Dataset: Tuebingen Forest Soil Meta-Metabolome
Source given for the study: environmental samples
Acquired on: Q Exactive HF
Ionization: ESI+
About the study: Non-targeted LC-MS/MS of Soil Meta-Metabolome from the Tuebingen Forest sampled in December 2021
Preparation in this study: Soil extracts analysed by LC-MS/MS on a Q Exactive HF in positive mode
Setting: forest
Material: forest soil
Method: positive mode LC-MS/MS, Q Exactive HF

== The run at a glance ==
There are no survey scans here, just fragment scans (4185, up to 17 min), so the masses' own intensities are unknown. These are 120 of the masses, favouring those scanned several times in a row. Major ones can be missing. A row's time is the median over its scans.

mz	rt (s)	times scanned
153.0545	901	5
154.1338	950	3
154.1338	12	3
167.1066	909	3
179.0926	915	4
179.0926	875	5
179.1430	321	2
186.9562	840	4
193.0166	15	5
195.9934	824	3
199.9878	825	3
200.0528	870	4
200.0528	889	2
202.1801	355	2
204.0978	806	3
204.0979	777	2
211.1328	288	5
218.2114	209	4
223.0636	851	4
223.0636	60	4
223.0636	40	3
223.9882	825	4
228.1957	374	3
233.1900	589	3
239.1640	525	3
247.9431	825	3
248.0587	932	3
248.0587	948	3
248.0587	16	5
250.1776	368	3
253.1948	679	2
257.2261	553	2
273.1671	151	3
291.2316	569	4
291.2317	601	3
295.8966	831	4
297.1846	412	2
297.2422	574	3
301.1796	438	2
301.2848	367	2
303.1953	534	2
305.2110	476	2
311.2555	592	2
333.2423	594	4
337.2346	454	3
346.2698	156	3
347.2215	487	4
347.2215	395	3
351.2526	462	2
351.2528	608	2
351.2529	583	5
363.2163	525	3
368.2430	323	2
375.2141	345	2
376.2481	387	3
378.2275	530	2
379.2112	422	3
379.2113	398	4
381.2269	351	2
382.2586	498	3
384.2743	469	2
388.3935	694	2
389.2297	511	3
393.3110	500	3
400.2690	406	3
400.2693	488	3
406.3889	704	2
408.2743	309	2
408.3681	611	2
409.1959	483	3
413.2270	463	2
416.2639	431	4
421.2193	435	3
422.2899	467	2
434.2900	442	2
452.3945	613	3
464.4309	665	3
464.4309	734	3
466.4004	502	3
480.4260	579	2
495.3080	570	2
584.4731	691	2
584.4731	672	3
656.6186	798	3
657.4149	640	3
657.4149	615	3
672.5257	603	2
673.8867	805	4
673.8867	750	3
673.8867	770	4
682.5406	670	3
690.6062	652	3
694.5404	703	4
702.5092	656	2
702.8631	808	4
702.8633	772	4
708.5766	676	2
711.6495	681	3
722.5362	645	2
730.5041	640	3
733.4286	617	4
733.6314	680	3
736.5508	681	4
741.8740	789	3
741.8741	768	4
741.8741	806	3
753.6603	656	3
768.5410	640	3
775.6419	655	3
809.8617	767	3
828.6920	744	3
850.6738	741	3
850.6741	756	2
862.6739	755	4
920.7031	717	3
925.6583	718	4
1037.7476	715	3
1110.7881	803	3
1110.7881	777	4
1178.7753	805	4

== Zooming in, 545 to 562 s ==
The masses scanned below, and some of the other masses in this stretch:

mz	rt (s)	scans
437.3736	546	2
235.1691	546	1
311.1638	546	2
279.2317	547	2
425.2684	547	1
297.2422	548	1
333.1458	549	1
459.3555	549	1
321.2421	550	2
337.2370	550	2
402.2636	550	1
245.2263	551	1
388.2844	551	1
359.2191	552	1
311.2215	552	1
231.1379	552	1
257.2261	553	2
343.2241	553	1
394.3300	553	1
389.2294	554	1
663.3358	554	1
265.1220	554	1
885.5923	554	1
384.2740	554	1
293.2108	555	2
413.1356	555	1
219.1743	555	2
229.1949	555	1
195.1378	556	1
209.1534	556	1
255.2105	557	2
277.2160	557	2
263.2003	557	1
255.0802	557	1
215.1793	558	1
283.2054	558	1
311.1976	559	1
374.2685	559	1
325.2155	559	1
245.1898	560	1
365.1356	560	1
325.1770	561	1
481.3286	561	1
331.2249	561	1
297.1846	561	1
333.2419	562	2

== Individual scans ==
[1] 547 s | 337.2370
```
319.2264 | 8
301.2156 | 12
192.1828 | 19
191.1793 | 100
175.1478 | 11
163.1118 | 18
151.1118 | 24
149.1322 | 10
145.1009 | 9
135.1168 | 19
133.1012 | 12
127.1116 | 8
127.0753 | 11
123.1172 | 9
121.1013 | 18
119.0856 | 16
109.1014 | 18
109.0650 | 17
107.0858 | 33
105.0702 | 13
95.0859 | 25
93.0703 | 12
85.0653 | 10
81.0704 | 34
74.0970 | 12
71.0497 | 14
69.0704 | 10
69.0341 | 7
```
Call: The ion is C20H33O4+. (p = 1.00).
Fragment ions:
- m/z 69.0341 C4H5O+
- m/z 69.0704 C5H9+
- m/z 71.0497 C4H7O+
- m/z 81.0704 C6H9+
- m/z 85.0653 C5H9O+
- m/z 93.0703 C7H9+
- m/z 95.0859 C7H11+
- m/z 105.0702 C8H9+
- m/z 107.0858 C8H11+
- m/z 109.0650 C7H9O+
- m/z 109.1014 C8H13+
- m/z 119.0856 C9H11+
- m/z 123.1172 C9H15+
- m/z 127.0753 C7H11O2+
- m/z 127.1116 C8H15O+
- m/z 135.1168 C10H15+
- m/z 145.1009 C11H13+ (loss of C9H20O4)
- m/z 149.1322 C11H17+ (loss of C9H16O4)
- m/z 151.1118 C10H15O+ (loss of C10H18O3)
- m/z 163.1118 C11H15O+ (loss of C9H18O3)
- m/z 175.1478 C13H19+ (loss of C7H14O4)
- m/z 191.1793 C14H23+ (loss of C6H10O4)
- m/z 301.2156 C20H29O2+ (loss of 2 H2O)
- m/z 319.2264 C20H31O3+ (loss of H2O)

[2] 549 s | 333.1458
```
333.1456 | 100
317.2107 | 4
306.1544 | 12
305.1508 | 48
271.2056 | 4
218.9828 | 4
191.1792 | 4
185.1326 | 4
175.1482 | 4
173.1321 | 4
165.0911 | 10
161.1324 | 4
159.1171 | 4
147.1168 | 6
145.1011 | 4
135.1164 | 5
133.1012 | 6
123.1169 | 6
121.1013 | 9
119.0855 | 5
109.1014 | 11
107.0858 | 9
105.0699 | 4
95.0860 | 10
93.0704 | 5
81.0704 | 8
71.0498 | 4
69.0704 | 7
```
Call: The ion is C20H22NaO3+. Another ion of the same compound would help confirm this. (p = 0.95).
Fragment ions:
- m/z 69.0704 C5H9+
- m/z 71.0498 C4H7O+
- m/z 81.0704 C6H9+
- m/z 93.0704 C7H9+
- m/z 95.0860 C7H11+
- m/z 105.0699 C8H9+
- m/z 107.0858 C8H11+
- m/z 109.1014 C8H13+
- m/z 119.0855 C9H11+
- m/z 123.1169 C9H15+
- m/z 135.1164 C10H15+ (loss of C10H7NaO3)
- m/z 145.1011 C11H13+ (loss of C9H9NaO3)
- m/z 147.1168 C11H15+ (loss of C9H7NaO3)
- m/z 159.1171 C12H15+ (loss of C8H7NaO3)
- m/z 161.1324 C12H17+ (loss of C8H5NaO3)
- m/z 165.0911 C10H13O2+ (loss of C10H9NaO)
- m/z 173.1321 C13H17+ (loss of C7H5NaO3)
- m/z 175.1482 C13H19+ (loss of C7H3NaO3)
- m/z 185.1326 C14H17+ (loss of C6H5NaO3)
- m/z 305.1508 C19H22NaO2+ (loss of CO)
- m/z 333.1456 C20H22NaO3+ (precursor)

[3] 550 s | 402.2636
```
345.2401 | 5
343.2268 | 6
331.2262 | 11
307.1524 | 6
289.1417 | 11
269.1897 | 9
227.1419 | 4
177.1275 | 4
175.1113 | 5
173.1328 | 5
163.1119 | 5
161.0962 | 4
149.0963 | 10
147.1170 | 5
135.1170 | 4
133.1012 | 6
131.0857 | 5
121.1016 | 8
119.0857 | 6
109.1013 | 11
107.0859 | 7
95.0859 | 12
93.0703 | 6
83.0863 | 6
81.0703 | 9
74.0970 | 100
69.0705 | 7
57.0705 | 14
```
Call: Ion formula probably C24H36NO4+. Another ion of the same compound would help confirm this. (p = 0.77).
Fragment ions:
- m/z 57.0705 C4H9+
- m/z 69.0705 C5H9+
- m/z 74.0970 C4H12N+
- m/z 81.0703 C6H9+
- m/z 83.0863 C6H11+
- m/z 93.0703 C7H9+
- m/z 95.0859 C7H11+
- m/z 107.0859 C8H11+
- m/z 109.1013 C8H13+
- m/z 119.0857 C9H11+
- m/z 131.0857 C10H11+
- m/z 135.1170 C10H15+
- m/z 147.1170 C11H15+
- m/z 149.0963 C10H13O+
- m/z 161.0962 C11H13O+
- m/z 163.1119 C11H15O+
- m/z 173.1328 C13H17+
- m/z 175.1113 C12H15O+
- m/z 177.1275 C12H17O+
- m/z 269.1897 C19H25O+ (loss of C5H11NO3)
- m/z 331.2262 C21H31O3+ (loss of C3H5NO)
- m/z 343.2268 C22H31O3+ (loss of C2H5NO)

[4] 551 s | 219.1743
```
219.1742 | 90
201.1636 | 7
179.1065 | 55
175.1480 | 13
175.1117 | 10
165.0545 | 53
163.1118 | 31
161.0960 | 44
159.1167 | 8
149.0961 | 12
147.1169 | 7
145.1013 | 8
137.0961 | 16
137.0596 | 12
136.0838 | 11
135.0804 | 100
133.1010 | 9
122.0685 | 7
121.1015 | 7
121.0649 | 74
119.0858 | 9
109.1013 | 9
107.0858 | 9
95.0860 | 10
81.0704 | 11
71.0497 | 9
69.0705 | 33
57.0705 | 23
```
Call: The ion is C15H23O+. (p = 1.00).
Fragment ions:
- m/z 57.0705 C4H9+ (loss of C11H14O)
- m/z 69.0705 C5H9+ (loss of C10H14O)
- m/z 71.0497 C4H7O+ (loss of C11H16)
- m/z 81.0704 C6H9+ (loss of C9H14O)
- m/z 95.0860 C7H11+ (loss of C8H12O)
- m/z 107.0858 C8H11+ (loss of C7H12O)
- m/z 109.1013 C8H13+ (loss of C7H10O)
- m/z 119.0858 C9H11+ (loss of C6H12O)
- m/z 121.0649 C8H9O+ (loss of C7H14)
- m/z 135.0804 C9H11O+ (loss of C6H12)
- m/z 137.0961 C9H13O+ (loss of C6H10)
- m/z 145.1013 C11H13+ (loss of C4H10O)
- m/z 147.1169 C11H15+ (loss of C4H8O)
- m/z 149.0961 C10H13O+ (loss of C5H10)
- m/z 159.1167 C12H15+ (loss of C3H8O)
- m/z 161.0960 C11H13O+ (loss of C4H10)
- m/z 163.1118 C11H15O+ (loss of C4H8)
- m/z 175.1117 C12H15O+ (loss of C3H8)
- m/z 175.1480 C13H19+ (loss of C2H4O)
- m/z 201.1636 C15H21+ (loss of H2O)
- m/z 219.1742 C15H23O+ (precursor)

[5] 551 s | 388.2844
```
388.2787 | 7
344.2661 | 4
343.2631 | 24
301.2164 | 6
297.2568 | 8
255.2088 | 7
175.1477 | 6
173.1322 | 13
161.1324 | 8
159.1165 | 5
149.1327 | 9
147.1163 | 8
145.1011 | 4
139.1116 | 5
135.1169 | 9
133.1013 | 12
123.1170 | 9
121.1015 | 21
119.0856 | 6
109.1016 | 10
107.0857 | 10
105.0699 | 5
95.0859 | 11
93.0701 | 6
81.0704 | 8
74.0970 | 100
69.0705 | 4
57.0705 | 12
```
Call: The ion is C24H38NO3+. (p = 1.00).
Fragment ions:
- m/z 57.0705 C4H9+
- m/z 74.0970 C4H12N+
- m/z 81.0704 C6H9+
- m/z 93.0701 C7H9+
- m/z 95.0859 C7H11+
- m/z 105.0699 C8H9+
- m/z 107.0857 C8H11+
- m/z 109.1016 C8H13+
- m/z 119.0856 C9H11+
- m/z 123.1170 C9H15+
- m/z 135.1169 C10H15+
- m/z 139.1116 C9H15O+
- m/z 145.1011 C11H13+
- m/z 147.1163 C11H15+
- m/z 149.1327 C11H17+
- m/z 159.1165 C12H15+
- m/z 161.1324 C12H17+
- m/z 173.1322 C13H17+
- m/z 175.1477 C13H19+
- m/z 301.2164 C20H29O2+ (loss of C4H9NO)
- m/z 343.2631 C23H35O2+ (loss of CH3NO)

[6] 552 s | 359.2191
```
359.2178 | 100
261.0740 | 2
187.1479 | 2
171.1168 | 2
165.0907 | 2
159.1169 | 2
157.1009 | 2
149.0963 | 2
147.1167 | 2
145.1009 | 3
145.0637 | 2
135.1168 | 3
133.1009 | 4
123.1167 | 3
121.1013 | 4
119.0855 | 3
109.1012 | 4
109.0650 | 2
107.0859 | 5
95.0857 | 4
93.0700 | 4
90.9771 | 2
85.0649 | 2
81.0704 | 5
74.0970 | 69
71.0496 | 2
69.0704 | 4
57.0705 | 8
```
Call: The ion is C20H32NaO4+. Another ion of the same compound would help confirm this.

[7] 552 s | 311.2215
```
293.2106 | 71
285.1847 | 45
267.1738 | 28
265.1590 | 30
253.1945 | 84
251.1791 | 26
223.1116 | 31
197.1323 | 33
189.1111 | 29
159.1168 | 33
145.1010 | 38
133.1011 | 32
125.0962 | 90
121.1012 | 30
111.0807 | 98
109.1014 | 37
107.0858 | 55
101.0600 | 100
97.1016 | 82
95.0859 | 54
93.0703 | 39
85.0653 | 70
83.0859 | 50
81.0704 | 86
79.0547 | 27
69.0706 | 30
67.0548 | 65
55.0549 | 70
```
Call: The ion is C18H31O4+. (p = 0.99).
Fragment ions:
- m/z 55.0549 C4H7+
- m/z 67.0548 C5H7+
- m/z 69.0706 C5H9+
- m/z 79.0547 C6H7+
- m/z 81.0704 C6H9+
- m/z 83.0859 C6H11+
- m/z 85.0653 C5H9O+
- m/z 93.0703 C7H9+
- m/z 95.0859 C7H11+
- m/z 97.1016 C7H13+
- m/z 101.0600 C5H9O2+
- m/z 107.0858 C8H11+
- m/z 109.1014 C8H13+
- m/z 111.0807 C7H11O+
- m/z 125.0962 C8H13O+ (loss of C10H18O3)
- m/z 145.1010 C11H13+
- m/z 159.1168 C12H15+
- m/z 197.1323 C15H17+
- m/z 293.2106 C18H29O3+ (loss of H2O)

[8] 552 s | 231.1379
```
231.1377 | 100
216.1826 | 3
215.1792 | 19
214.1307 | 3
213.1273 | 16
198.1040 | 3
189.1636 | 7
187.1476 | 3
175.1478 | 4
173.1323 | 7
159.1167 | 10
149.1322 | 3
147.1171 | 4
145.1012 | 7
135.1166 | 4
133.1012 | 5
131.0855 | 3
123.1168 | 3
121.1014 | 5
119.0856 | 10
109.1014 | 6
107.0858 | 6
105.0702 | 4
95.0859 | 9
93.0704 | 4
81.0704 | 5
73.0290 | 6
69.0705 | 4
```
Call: The ion is C15H19O2+. (p = 0.99).
Fragment ions:
- m/z 69.0705 C5H9+ (loss of C10H10O2)
- m/z 73.0290 C3H5O2+ (loss of C12H14)
- m/z 81.0704 C6H9+ (loss of C9H10O2)
- m/z 93.0704 C7H9+ (loss of C8H10O2)
- m/z 95.0859 C7H11+ (loss of C8H8O2)
- m/z 105.0702 C8H9+ (loss of C7H10O2)
- m/z 107.0858 C8H11+ (loss of C7H8O2)
- m/z 109.1014 C8H13+ (loss of C7H6O2)
- m/z 119.0856 C9H11+ (loss of C6H8O2)
- m/z 123.1168 C9H15+ (loss of C6H4O2)
- m/z 131.0855 C10H11+ (loss of C5H8O2)
- m/z 135.1166 C10H15+ (loss of C5H4O2)
- m/z 145.1012 C11H13+ (loss of C4H6O2)
- m/z 147.1171 C11H15+ (loss of C4H4O2)
- m/z 149.1322 C11H17+ (loss of C4H2O2)
- m/z 159.1167 C12H15+ (loss of C3H4O2)
- m/z 173.1323 C13H17+ (loss of C2H2O2)
- m/z 175.1478 C13H19+ (loss of C2O2)
- m/z 187.1476 C14H19+ (loss of CO2)
- m/z 198.1040 C14H14O+•
- m/z 213.1273 C15H17O+ (loss of H2O)
- m/z 231.1377 C15H19O2+ (precursor)

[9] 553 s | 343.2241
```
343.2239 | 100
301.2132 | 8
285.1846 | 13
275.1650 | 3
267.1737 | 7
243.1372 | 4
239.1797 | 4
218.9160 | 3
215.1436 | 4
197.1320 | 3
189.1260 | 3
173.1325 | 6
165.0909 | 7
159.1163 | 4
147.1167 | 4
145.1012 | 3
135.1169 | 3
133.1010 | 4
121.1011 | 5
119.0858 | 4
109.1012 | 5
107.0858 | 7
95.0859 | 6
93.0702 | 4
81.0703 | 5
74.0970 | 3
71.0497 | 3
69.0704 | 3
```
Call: Ion formula probably C20H32NaO3+. Another ion of the same compound would help confirm this. (p = 0.88).
Fragment ions:
- m/z 69.0704 C5H9+
- m/z 71.0497 C4H7O+
- m/z 81.0703 C6H9+
- m/z 93.0702 C7H9+
- m/z 95.0859 C7H11+
- m/z 107.0858 C8H11+
- m/z 109.1012 C8H13+
- m/z 119.0858 C9H11+
- m/z 135.1169 C10H15+
- m/z 145.1012 C11H13+ (loss of C9H19NaO3)
- m/z 147.1167 C11H15+ (loss of C9H17NaO3)
- m/z 159.1163 C12H15+ (loss of C8H17NaO3)
- m/z 165.0909 C10H13O2+ (loss of C10H19NaO)
- m/z 173.1325 C13H17+ (loss of C7H15NaO3)
- m/z 189.1260 C11H18NaO+ (loss of C9H14O2)
- m/z 215.1436 C15H19O+
- m/z 239.1797 C18H23+
- m/z 301.2132 C18H30NaO2+ (loss of C2H2O)
- m/z 343.2239 C20H32NaO3+ (precursor)

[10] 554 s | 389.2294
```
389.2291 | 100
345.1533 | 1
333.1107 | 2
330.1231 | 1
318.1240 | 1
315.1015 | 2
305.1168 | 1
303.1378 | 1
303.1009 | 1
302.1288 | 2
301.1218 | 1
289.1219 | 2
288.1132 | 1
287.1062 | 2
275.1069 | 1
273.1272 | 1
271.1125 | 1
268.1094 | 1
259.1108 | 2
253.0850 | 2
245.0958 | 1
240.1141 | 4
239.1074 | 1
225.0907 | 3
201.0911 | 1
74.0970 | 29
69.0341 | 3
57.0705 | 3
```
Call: The ion is C21H34NaO5+. Another ion of the same compound would help confirm this.

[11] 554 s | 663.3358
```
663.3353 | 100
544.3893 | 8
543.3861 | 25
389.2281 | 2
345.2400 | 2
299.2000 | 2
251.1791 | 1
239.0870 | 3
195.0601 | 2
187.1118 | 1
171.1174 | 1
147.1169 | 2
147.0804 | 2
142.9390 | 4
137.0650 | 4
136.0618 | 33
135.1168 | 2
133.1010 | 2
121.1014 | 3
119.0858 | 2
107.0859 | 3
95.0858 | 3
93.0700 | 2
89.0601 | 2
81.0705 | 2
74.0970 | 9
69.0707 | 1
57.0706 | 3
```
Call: By mass alone: 147.1169 C11H15+, 136.0618 C5H6N5+, 107.0859 C8H11+, 95.0858 C7H11+, 89.0601 C4H9O2+.

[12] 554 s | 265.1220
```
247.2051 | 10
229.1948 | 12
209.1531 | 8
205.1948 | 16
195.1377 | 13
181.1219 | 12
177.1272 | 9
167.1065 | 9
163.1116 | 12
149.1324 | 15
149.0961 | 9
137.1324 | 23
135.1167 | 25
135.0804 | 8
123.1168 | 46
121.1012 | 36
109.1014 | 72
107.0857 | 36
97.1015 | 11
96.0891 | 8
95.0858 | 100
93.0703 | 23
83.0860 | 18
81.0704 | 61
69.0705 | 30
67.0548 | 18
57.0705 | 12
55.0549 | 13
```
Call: Ion formula probably C18H17O2+. (p = 0.86).
Fragment ions:
- m/z 55.0549 C4H7+
- m/z 57.0705 C4H9+
- m/z 67.0548 C5H7+ (loss of C13H10O2)
- m/z 69.0705 C5H9+ (loss of C13H8O2)
- m/z 81.0704 C6H9+ (loss of C12H8O2)
- m/z 83.0860 C6H11+ (loss of C12H6O2)
- m/z 93.0703 C7H9+ (loss of C11H8O2)
- m/z 95.0858 C7H11+ (loss of C11H6O2)
- m/z 107.0857 C8H11+ (loss of C10H6O2)
- m/z 135.0804 C9H11O+ (loss of C9H6O)
- m/z 149.0961 C10H13O+ (loss of C8H4O)

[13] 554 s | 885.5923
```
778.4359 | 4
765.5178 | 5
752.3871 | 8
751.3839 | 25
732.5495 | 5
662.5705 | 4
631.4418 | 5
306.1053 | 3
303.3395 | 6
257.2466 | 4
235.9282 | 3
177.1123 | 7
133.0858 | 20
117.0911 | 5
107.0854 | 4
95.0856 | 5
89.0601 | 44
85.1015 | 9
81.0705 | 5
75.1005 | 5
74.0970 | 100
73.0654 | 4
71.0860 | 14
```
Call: By mass alone: 117.0911 C6H13O2+, 89.0601 C4H9O2+, 85.1015 C6H13+, 74.0970 C4H12N+, 71.0860 C5H11+.

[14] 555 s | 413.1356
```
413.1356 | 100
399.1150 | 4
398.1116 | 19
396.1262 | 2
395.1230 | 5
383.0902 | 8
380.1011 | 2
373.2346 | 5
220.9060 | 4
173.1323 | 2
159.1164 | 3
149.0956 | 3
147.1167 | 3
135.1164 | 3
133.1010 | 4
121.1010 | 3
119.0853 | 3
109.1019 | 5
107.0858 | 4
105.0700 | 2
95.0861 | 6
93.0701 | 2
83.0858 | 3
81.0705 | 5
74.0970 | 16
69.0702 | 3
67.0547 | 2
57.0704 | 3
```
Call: By mass alone: 173.1323 C13H17+, 147.1167 C11H15+, 119.0853 C9H11+, 107.0858 C8H11+, 105.0700 C8H9+, 95.0861 C7H11+, 93.0701 C7H9+, 83.0858 C6H11+, 69.0702 C5H9+, 67.0547 C5H7+, 57.0704 C4H9+.

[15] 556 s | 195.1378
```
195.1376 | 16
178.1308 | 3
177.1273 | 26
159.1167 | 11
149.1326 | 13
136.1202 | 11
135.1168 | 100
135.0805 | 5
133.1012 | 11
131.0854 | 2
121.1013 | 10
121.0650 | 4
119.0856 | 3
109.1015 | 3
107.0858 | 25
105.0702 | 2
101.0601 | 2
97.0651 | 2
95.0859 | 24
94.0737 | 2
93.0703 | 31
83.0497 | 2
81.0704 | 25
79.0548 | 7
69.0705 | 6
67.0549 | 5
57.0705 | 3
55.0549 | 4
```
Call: The ion is C12H19O2+. (p = 1.00).
Fragment ions:
- m/z 55.0549 C4H7+ (loss of C8H12O2)
- m/z 67.0549 C5H7+ (loss of C7H12O2)
- m/z 69.0705 C5H9+ (loss of C7H10O2)
- m/z 79.0548 C6H7+ (loss of C6H12O2)
- m/z 81.0704 C6H9+ (loss of C6H10O2)
- m/z 93.0703 C7H9+ (loss of C5H10O2)
- m/z 95.0859 C7H11+ (loss of C5H8O2)
- m/z 107.0858 C8H11+ (loss of C4H8O2)
- m/z 121.0650 C8H9O+ (loss of C4H10O)
- m/z 135.0805 C9H11O+ (loss of C3H8O)
- m/z 135.1168 C10H15+ (loss of C2H4O2)
- m/z 149.1326 C11H17+ (loss of CH2O2)
- m/z 159.1167 C12H15+ (loss of 2 H2O)
- m/z 177.1273 C12H17O+ (loss of H2O)
- m/z 195.1376 C12H19O2+ (precursor)

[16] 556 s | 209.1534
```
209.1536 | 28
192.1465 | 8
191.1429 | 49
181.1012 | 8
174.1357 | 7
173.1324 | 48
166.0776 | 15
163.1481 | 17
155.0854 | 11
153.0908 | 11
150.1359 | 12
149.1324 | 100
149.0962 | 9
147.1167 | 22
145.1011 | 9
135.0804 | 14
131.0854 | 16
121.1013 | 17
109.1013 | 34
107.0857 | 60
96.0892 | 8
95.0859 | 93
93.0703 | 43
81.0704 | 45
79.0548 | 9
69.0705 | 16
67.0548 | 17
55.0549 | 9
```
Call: The ion is C13H21O2+. (p = 1.00).
Fragment ions:
- m/z 55.0549 C4H7+ (loss of C9H14O2)
- m/z 67.0548 C5H7+ (loss of C8H14O2)
- m/z 69.0705 C5H9+ (loss of C8H12O2)
- m/z 79.0548 C6H7+ (loss of C7H14O2)
- m/z 81.0704 C6H9+ (loss of C7H12O2)
- m/z 93.0703 C7H9+ (loss of C6H12O2)
- m/z 95.0859 C7H11+ (loss of C6H10O2)
- m/z 107.0857 C8H11+ (loss of C5H10O2)
- m/z 109.1013 C8H13+ (loss of C5H8O2)
- m/z 131.0854 C10H11+
- m/z 135.0804 C9H11O+ (loss of C4H10O)
- m/z 145.1011 C11H13+
- m/z 147.1167 C11H15+ (loss of C2H6O2)
- m/z 149.0962 C10H13O+ (loss of C3H8O)
- m/z 149.1324 C11H17+ (loss of C2H4O2)
- m/z 153.0908 C9H13O2+ (loss of C4H8)
- m/z 163.1481 C12H19+ (loss of CH2O2)
- m/z 173.1324 C13H17+ (loss of 2 H2O)
- m/z 191.1429 C13H19O+ (loss of H2O)
- m/z 209.1536 C13H21O2+ (precursor)

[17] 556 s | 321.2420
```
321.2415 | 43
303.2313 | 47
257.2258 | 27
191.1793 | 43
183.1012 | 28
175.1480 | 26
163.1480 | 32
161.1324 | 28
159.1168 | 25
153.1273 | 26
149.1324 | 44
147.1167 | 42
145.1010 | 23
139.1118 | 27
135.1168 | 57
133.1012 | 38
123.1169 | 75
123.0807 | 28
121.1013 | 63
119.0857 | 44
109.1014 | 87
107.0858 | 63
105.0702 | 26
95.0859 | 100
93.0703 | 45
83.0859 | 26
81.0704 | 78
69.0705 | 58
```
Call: The ion is C20H33O3+. (p = 1.00).
Fragment ions:
- m/z 69.0705 C5H9+
- m/z 81.0704 C6H9+
- m/z 83.0859 C6H11+
- m/z 93.0703 C7H9+
- m/z 95.0859 C7H11+
- m/z 105.0702 C8H9+
- m/z 107.0858 C8H11+
- m/z 109.1014 C8H13+
- m/z 119.0857 C9H11+
- m/z 123.0807 C8H11O+ (loss of C12H22O2)
- m/z 123.1169 C9H15+ (loss of C11H18O3)
- m/z 135.1168 C10H15+ (loss of C10H18O3)
- m/z 139.1118 C9H15O+ (loss of C11H18O2)
- m/z 145.1010 C11H13+ (loss of C9H20O3)
- m/z 147.1167 C11H15+ (loss of C9H18O3)
- m/z 149.1324 C11H17+ (loss of C9H16O3)
- m/z 153.1273 C10H17O+ (loss of C10H16O2)
- m/z 159.1168 C12H15+ (loss of C8H18O3)
- m/z 161.1324 C12H17+ (loss of C8H16O3)
- m/z 163.1480 C12H19+ (loss of C8H14O3)
- m/z 175.1480 C13H19+ (loss of C7H14O3)
- m/z 183.1012 C10H15O3+ (loss of C10H18)
- m/z 191.1793 C14H23+ (loss of C6H10O3)
- m/z 257.2258 C19H29+ (loss of CH2O2 + H2O)
- m/z 303.2313 C20H31O2+ (loss of H2O)
- m/z 321.2415 C20H33O3+ (precursor)

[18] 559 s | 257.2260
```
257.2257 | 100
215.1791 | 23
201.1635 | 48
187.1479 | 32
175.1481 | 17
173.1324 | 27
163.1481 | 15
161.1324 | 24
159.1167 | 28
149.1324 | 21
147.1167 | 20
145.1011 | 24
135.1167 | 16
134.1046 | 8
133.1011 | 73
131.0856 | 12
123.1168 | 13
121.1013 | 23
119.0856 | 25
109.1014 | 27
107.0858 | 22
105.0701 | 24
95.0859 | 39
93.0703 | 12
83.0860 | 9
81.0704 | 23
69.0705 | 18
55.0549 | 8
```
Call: The ion is C19H29+. (p = 1.00).
Fragment ions:
- m/z 55.0549 C4H7+
- m/z 69.0705 C5H9+ (loss of C14H20)
- m/z 81.0704 C6H9+ (loss of C13H20)
- m/z 83.0860 C6H11+ (loss of C13H18)
- m/z 93.0703 C7H9+ (loss of C12H20)
- m/z 95.0859 C7H11+ (loss of C12H18)
- m/z 105.0701 C8H9+ (loss of C11H20)
- m/z 107.0858 C8H11+ (loss of C11H18)
- m/z 109.1014 C8H13+ (loss of C11H16)
- m/z 119.0856 C9H11+ (loss of C10H18)
- m/z 123.1168 C9H15+ (loss of C10H14)
- m/z 131.0856 C10H11+ (loss of C9H18)
- m/z 135.1167 C10H15+ (loss of C9H14)
- m/z 145.1011 C11H13+ (loss of C8H16)
- m/z 147.1167 C11H15+ (loss of C8H14)
- m/z 149.1324 C11H17+ (loss of C8H12)
- m/z 159.1167 C12H15+ (loss of C7H14)
- m/z 161.1324 C12H17+ (loss of C7H12)
- m/z 163.1481 C12H19+ (loss of C7H10)
- m/z 173.1324 C13H17+ (loss of C6H12)
- m/z 175.1481 C13H19+ (loss of C6H10)
- m/z 187.1479 C14H19+ (loss of C5H10)
- m/z 201.1635 C15H21+ (loss of C4H8)
- m/z 215.1791 C16H23+ (loss of C3H6)
- m/z 257.2257 C19H29+ (precursor)

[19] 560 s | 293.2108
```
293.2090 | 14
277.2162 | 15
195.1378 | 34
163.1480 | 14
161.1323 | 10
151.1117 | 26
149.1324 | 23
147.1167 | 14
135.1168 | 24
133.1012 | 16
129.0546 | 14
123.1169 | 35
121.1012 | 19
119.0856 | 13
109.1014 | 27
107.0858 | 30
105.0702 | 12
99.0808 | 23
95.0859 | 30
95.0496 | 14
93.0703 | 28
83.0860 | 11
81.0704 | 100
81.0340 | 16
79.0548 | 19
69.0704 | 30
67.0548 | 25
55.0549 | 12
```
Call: The ion is C18H29O3+. (p = 1.00).
Fragment ions:
- m/z 55.0549 C4H7+
- m/z 67.0548 C5H7+
- m/z 69.0704 C5H9+
- m/z 79.0548 C6H7+
- m/z 81.0340 C5H5O+
- m/z 81.0704 C6H9+
- m/z 83.0860 C6H11+
- m/z 93.0703 C7H9+
- m/z 95.0496 C6H7O+ (loss of C12H22O2)
- m/z 95.0859 C7H11+ (loss of C11H18O3)
- m/z 99.0808 C6H11O+ (loss of C12H18O2)
- m/z 105.0702 C8H9+ (loss of C10H20O3)
- m/z 107.0858 C8H11+ (loss of C10H18O3)
- m/z 109.1014 C8H13+ (loss of C10H16O3)
- m/z 119.0856 C9H11+ (loss of C9H18O3)
- m/z 123.1169 C9H15+ (loss of C9H14O3)
- m/z 129.0546 C6H9O3+ (loss of C12H20)
- m/z 135.1168 C10H15+ (loss of C8H14O3)
- m/z 147.1167 C11H15+ (loss of C7H14O3)
- m/z 149.1324 C11H17+ (loss of C7H12O3)
- m/z 151.1117 C10H15O+ (loss of C8H14O2)
- m/z 161.1323 C12H17+ (loss of C6H12O3)
- m/z 163.1480 C12H19+ (loss of C6H10O3)
- m/z 195.1378 C12H19O2+ (loss of C6H10O)
- m/z 293.2090 C18H29O3+ (precursor)

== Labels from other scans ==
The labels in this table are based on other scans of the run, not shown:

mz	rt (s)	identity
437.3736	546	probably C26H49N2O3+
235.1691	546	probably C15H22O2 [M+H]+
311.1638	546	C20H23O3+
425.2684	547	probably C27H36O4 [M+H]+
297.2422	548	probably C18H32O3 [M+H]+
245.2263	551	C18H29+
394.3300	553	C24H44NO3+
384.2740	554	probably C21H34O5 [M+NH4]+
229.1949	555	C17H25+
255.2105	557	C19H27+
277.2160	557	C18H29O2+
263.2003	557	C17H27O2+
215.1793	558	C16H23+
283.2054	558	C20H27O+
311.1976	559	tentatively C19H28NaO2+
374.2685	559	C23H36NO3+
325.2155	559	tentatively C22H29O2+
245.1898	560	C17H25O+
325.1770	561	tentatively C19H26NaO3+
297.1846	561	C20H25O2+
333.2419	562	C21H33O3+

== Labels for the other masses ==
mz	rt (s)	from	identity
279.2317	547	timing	probably [M+H-H2O]+ of the molecule that gives 297.2422 (C18H32O3)
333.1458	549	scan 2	probably C20H22NaO3+
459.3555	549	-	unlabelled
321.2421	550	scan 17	C20H33O3+
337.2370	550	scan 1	C20H33O4+
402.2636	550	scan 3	tentatively C24H36NO4+
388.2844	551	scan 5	C24H38NO3+
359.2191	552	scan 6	probably C20H32NaO4+
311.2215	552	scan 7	C18H31O4+
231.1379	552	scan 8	C15H19O2+
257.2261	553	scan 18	C19H29+
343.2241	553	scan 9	tentatively C20H32NaO3+
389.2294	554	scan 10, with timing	probably [M+Na]+ of the molecule that gives 384.2740 (C21H34O5)
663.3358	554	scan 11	unlabelled
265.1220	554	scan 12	tentatively C18H17O2+
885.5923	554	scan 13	unlabelled
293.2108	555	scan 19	C18H29O3+
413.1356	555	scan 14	unlabelled
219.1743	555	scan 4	C15H23O+
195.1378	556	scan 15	C12H19O2+
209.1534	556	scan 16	C13H21O2+
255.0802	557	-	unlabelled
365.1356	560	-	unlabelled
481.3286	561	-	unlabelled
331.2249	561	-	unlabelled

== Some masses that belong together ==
- At 548 s, 2 masses probably come from one molecule, C18H32O3: 297.2422 [M+H]+ and 279.2317 [M+H-H2O]+.
- At 554 s, 2 masses probably come from one molecule, C21H34O5: 384.2740 [M+NH4]+ and 389.2294 [M+Na]+.